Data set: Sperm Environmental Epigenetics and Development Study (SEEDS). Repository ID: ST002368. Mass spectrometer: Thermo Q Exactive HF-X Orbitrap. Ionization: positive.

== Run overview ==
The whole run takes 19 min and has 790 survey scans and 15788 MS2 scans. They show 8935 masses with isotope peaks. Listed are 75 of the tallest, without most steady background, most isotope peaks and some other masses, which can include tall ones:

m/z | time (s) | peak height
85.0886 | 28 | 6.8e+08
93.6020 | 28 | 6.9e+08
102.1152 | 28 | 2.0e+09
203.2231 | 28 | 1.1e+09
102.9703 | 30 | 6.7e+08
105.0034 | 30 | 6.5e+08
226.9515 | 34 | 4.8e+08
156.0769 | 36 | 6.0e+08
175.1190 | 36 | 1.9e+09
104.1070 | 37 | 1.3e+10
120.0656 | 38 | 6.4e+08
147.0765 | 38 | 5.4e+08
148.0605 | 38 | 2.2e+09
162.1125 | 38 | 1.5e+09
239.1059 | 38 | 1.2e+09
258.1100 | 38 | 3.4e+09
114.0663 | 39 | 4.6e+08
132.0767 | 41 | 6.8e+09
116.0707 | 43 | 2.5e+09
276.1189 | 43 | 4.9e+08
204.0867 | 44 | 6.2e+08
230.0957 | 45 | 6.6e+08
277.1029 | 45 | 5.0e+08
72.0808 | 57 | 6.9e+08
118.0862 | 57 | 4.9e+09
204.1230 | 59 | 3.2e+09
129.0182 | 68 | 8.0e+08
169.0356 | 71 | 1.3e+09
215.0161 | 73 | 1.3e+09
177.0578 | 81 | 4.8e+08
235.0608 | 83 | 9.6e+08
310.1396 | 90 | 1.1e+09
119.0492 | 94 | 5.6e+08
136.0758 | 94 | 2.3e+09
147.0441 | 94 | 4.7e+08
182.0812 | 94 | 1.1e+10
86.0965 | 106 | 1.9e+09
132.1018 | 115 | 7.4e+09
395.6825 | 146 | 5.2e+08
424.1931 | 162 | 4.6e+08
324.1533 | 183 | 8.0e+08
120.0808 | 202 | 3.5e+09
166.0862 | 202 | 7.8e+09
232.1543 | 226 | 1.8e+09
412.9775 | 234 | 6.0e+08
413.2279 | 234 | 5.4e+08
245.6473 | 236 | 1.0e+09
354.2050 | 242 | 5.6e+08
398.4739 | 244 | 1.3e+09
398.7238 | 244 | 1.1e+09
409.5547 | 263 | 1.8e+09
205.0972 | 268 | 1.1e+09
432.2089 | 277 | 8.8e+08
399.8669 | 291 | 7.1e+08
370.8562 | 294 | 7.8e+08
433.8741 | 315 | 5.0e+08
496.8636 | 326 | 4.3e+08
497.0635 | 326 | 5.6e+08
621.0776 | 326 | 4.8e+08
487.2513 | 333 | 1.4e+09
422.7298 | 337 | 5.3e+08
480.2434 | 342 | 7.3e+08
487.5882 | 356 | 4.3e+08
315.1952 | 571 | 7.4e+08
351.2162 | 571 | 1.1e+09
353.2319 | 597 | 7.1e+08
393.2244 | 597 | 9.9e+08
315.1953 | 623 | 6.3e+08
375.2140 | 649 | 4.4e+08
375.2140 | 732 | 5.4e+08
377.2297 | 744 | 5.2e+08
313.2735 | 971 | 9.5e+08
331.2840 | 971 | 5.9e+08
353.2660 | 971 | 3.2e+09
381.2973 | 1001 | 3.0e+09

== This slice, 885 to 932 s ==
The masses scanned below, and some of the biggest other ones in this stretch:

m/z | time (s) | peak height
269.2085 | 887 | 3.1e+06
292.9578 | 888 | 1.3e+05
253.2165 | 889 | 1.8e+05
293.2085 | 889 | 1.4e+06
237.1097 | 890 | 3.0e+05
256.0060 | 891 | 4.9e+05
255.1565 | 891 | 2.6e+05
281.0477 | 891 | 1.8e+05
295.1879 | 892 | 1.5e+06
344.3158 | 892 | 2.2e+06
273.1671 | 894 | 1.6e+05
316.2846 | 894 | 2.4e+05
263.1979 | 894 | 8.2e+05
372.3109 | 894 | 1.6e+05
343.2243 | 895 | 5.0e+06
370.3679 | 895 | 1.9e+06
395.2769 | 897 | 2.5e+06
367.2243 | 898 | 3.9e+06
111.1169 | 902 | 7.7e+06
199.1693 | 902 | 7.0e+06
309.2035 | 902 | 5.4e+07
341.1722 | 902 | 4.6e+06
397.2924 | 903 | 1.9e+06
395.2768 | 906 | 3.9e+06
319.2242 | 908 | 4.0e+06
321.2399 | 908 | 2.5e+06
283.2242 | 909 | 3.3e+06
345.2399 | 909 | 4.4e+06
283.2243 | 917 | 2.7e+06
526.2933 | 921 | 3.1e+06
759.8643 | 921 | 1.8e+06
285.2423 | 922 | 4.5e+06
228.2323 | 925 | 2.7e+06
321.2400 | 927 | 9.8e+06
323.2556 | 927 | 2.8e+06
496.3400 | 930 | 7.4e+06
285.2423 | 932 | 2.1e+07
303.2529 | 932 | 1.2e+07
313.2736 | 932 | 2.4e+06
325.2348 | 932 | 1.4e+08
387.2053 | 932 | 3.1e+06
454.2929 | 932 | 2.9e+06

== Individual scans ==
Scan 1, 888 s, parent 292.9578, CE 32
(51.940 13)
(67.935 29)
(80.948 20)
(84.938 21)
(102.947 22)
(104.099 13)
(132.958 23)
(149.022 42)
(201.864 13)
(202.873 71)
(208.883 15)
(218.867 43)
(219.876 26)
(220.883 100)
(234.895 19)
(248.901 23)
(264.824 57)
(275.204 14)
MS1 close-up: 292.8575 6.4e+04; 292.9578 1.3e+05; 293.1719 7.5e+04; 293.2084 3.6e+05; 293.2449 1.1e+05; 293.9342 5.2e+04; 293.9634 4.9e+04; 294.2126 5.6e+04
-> Reads as inorganic or metal-containing ion. The spectrum may be mixed.

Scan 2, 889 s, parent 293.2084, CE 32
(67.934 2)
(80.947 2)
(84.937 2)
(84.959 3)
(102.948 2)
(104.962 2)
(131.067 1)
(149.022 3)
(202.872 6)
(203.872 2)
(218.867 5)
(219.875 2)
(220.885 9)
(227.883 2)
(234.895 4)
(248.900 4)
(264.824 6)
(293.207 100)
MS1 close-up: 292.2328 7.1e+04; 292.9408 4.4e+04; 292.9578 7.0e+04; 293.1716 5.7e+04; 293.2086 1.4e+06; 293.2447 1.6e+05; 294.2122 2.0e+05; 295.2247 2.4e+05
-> Reads as inorganic or metal-containing ion.

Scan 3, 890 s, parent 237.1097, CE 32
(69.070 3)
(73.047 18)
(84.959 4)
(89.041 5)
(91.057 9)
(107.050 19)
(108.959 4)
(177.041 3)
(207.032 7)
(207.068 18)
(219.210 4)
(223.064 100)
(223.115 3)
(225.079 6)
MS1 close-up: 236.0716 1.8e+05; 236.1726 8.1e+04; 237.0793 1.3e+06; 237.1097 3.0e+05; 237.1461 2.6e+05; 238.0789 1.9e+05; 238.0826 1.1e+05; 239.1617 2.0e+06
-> Reads as siloxane background ion. The spectrum may be mixed.

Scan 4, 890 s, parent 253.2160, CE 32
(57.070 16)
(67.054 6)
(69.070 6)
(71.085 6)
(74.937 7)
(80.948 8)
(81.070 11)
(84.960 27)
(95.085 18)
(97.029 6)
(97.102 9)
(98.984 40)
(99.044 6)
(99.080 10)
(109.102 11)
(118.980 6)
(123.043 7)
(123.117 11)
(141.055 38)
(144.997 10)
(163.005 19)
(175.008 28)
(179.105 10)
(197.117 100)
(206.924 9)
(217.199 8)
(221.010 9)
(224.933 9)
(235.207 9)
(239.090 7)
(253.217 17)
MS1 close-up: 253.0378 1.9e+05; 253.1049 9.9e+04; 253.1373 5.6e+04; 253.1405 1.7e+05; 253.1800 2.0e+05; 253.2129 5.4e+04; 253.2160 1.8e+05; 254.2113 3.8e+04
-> Ion formula probably C16H29O2+. This spectrum alone may not be enough to confirm it. Much of the strong signal is not assigned to this ion. The spectrum may be mixed.

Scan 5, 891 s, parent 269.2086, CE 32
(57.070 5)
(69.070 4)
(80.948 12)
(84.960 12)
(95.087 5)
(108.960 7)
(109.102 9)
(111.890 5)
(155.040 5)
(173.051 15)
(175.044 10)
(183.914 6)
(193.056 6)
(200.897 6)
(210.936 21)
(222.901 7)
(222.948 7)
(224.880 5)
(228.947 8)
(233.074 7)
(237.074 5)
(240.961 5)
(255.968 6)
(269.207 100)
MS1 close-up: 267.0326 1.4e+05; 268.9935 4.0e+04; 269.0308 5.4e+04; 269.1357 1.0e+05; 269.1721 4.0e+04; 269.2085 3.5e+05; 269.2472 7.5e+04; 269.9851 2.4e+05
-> Low-mass fragments fit 69.070 C5H9+, 57.070 C4H9+.

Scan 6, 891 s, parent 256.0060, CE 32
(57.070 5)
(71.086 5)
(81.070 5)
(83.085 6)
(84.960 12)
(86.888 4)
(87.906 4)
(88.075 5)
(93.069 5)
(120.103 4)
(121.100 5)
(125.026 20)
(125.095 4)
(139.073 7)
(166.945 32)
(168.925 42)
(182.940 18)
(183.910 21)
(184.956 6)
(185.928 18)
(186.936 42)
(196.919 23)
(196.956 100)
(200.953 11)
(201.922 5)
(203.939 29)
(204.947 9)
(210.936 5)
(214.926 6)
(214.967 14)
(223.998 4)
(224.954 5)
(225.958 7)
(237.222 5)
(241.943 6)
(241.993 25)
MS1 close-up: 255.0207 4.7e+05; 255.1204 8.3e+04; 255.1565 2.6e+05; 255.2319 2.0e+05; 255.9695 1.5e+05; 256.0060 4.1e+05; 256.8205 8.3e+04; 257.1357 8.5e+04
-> Reads as inorganic or metal-containing ion.

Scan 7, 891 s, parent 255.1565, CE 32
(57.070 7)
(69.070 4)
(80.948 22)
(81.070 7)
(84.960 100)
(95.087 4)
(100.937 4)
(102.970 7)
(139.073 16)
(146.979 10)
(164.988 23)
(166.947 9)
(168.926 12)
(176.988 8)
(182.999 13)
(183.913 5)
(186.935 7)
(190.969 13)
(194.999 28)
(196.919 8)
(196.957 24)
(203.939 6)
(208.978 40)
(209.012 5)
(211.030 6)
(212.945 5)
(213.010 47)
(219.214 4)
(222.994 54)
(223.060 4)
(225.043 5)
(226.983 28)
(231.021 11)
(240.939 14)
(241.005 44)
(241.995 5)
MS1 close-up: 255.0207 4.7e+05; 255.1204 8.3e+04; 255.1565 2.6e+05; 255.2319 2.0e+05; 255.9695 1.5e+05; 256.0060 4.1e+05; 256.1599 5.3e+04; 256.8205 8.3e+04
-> Low-mass fragments fit 57.070 C4H9+. The spectrum may be mixed.

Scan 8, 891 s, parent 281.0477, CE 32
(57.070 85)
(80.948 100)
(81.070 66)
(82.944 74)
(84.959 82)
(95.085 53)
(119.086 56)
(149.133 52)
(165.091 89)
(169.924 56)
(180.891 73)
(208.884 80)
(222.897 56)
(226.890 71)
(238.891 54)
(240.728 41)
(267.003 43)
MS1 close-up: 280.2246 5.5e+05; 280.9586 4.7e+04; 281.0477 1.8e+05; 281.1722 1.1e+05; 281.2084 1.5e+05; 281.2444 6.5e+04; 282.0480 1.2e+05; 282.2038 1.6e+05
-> Reads as inorganic or metal-containing ion. A better scan would help confirm this. The spectrum may be mixed.

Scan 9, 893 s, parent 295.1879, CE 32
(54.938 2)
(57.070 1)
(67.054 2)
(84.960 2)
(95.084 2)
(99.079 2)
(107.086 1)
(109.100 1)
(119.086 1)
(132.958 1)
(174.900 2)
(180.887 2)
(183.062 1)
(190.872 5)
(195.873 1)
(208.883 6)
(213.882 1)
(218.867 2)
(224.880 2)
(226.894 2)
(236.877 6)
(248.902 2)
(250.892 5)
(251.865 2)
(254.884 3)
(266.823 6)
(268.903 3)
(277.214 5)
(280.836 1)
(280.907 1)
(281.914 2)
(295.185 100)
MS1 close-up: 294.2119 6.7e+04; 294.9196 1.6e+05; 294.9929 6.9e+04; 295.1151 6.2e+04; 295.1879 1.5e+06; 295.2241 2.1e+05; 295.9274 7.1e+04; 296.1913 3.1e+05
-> Reads as inorganic or metal-containing ion.

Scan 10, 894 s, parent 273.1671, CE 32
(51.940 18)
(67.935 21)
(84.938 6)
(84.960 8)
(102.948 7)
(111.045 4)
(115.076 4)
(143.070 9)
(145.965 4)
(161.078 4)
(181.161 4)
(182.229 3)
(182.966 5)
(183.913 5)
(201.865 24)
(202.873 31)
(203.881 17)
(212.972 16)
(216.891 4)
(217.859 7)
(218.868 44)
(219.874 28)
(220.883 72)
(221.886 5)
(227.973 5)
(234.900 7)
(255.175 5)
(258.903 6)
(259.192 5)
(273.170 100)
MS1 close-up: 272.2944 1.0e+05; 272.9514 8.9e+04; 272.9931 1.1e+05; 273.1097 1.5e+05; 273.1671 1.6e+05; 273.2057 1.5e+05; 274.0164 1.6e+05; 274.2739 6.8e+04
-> Reads as inorganic or metal-containing ion. The spectrum may be mixed.

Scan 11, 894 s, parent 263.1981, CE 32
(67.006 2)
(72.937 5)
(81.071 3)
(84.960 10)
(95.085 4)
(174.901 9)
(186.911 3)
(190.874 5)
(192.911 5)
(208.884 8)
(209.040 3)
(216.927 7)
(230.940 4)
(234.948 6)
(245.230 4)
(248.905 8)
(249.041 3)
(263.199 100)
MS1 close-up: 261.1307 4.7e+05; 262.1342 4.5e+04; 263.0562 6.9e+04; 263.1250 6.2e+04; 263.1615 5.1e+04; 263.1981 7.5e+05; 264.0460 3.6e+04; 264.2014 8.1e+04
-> The ion is C15H28NaO2+. Another ion of the same compound would help confirm this.

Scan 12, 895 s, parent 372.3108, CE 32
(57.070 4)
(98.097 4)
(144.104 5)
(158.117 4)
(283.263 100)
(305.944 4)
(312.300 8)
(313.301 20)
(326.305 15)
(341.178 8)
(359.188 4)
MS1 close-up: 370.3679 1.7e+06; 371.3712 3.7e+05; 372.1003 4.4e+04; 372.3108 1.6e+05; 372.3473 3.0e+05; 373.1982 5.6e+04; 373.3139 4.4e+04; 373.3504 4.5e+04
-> Ion formula probably C21H42NO4+. A better scan would help confirm this. The spectrum may be mixed.
Fragment ions:
98.097: C6H12N+
283.263: C18H35O2+ (C3H7NO2 lost)
326.305: C20H40NO2+ (CH2O2 lost)

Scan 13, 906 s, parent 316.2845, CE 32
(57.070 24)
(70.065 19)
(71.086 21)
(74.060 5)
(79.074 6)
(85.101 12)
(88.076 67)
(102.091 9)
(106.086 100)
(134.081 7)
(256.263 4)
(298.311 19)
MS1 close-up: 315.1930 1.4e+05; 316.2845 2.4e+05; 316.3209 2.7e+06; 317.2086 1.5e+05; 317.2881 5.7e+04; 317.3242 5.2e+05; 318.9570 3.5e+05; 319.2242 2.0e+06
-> C18H38NO3+; most likely C18H37NO3 as [M+H]+. No structure assigned. The spectrum may be mixed.
Ranked candidates for C18H37NO3 [M+H]+:
25% N,N-bis(2-hydroxyethyl)tetradecanamide, CCCCCCCCCCCCCC(=O)N(CCO)CCO
75% none of these
Fragment ions:
57.070: C4H9+
70.065: C4H8N+
71.086: C5H11+
74.060: C3H8NO+
85.101: C6H13+
88.076: C4H10NO+
102.091: C5H12NO+
106.086: C4H12NO2+
134.081: C5H12NO3+ (C13H26 lost)
256.263: C16H34NO+ (C2H4O2 lost)

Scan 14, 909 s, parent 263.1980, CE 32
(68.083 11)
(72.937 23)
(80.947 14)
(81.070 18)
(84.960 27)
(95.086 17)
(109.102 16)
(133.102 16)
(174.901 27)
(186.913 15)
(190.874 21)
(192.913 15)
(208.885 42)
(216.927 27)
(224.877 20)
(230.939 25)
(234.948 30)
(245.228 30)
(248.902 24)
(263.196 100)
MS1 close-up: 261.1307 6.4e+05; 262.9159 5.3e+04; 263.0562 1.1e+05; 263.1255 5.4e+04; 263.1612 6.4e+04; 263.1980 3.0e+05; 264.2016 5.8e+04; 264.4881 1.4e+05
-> Reads as inorganic or metal-containing ion.

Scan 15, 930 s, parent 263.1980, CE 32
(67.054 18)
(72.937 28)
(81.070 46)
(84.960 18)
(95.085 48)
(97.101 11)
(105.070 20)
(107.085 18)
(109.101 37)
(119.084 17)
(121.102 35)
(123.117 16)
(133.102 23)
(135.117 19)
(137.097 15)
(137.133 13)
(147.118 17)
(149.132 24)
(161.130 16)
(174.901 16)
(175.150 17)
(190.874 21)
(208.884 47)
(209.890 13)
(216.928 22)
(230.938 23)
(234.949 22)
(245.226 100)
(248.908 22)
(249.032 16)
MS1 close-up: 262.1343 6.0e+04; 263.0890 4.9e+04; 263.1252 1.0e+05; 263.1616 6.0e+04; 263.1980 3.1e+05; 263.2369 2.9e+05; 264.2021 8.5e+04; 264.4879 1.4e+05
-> Ion formula probably C13H23N6+. This spectrum alone may not be enough to confirm it. The spectrum may be mixed.

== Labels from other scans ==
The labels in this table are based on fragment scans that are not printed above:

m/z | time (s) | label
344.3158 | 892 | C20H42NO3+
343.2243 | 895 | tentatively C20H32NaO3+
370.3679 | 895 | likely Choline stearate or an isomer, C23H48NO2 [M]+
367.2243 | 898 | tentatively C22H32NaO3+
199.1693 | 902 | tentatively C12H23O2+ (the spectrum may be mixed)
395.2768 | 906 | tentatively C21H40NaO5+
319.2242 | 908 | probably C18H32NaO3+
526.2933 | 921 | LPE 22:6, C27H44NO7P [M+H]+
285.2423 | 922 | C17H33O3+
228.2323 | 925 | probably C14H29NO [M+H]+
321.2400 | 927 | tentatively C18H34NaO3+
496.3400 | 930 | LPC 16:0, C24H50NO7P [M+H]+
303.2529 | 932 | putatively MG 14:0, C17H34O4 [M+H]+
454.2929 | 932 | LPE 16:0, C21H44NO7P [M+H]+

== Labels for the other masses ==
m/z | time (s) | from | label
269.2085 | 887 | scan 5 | unknown
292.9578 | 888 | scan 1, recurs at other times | probably an inorganic or metal-containing ion (perhaps background, or a peak's tail)
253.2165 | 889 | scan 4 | tentatively C16H29O2+ (the spectrum may be mixed)
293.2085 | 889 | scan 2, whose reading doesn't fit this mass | unknown
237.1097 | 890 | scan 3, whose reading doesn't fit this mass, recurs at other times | unknown (perhaps background, or a peak's tail)
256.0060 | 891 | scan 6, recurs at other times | probably an inorganic or metal-containing ion (perhaps background, or a peak's tail)
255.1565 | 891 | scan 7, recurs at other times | unknown (perhaps background, or a peak's tail)
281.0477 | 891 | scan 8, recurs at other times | probably an inorganic or metal-containing ion (perhaps background, or a peak's tail)
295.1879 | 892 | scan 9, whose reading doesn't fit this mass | unknown
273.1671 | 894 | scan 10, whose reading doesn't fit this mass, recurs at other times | unknown (perhaps background, or a peak's tail)
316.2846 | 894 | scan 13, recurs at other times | probably C18H37NO3 [M+H]+ (the spectrum may be mixed) (perhaps background, or a peak's tail)
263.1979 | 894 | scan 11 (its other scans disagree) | probably C15H28NaO2+
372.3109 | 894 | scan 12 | tentatively C21H42NO4+ (the spectrum may be mixed)
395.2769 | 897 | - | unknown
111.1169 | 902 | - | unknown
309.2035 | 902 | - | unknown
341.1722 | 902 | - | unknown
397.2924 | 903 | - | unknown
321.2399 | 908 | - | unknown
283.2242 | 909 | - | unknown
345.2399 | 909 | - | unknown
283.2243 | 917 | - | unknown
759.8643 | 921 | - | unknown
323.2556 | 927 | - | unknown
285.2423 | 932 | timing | probably [M+H-H2O]+ of the molecule that gives 303.2529 (putatively MG 14:0)
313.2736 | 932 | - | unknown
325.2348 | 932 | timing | probably [M+Na]+ of the molecule that gives 303.2529 (putatively MG 14:0)
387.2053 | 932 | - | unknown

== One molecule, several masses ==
- At 932 s, 3 masses probably come from one molecule, putatively MG 14:0 (C17H34O4): 303.2529 [M+H]+, 325.2348 [M+Na]+ and 285.2423 [M+H-H2O]+.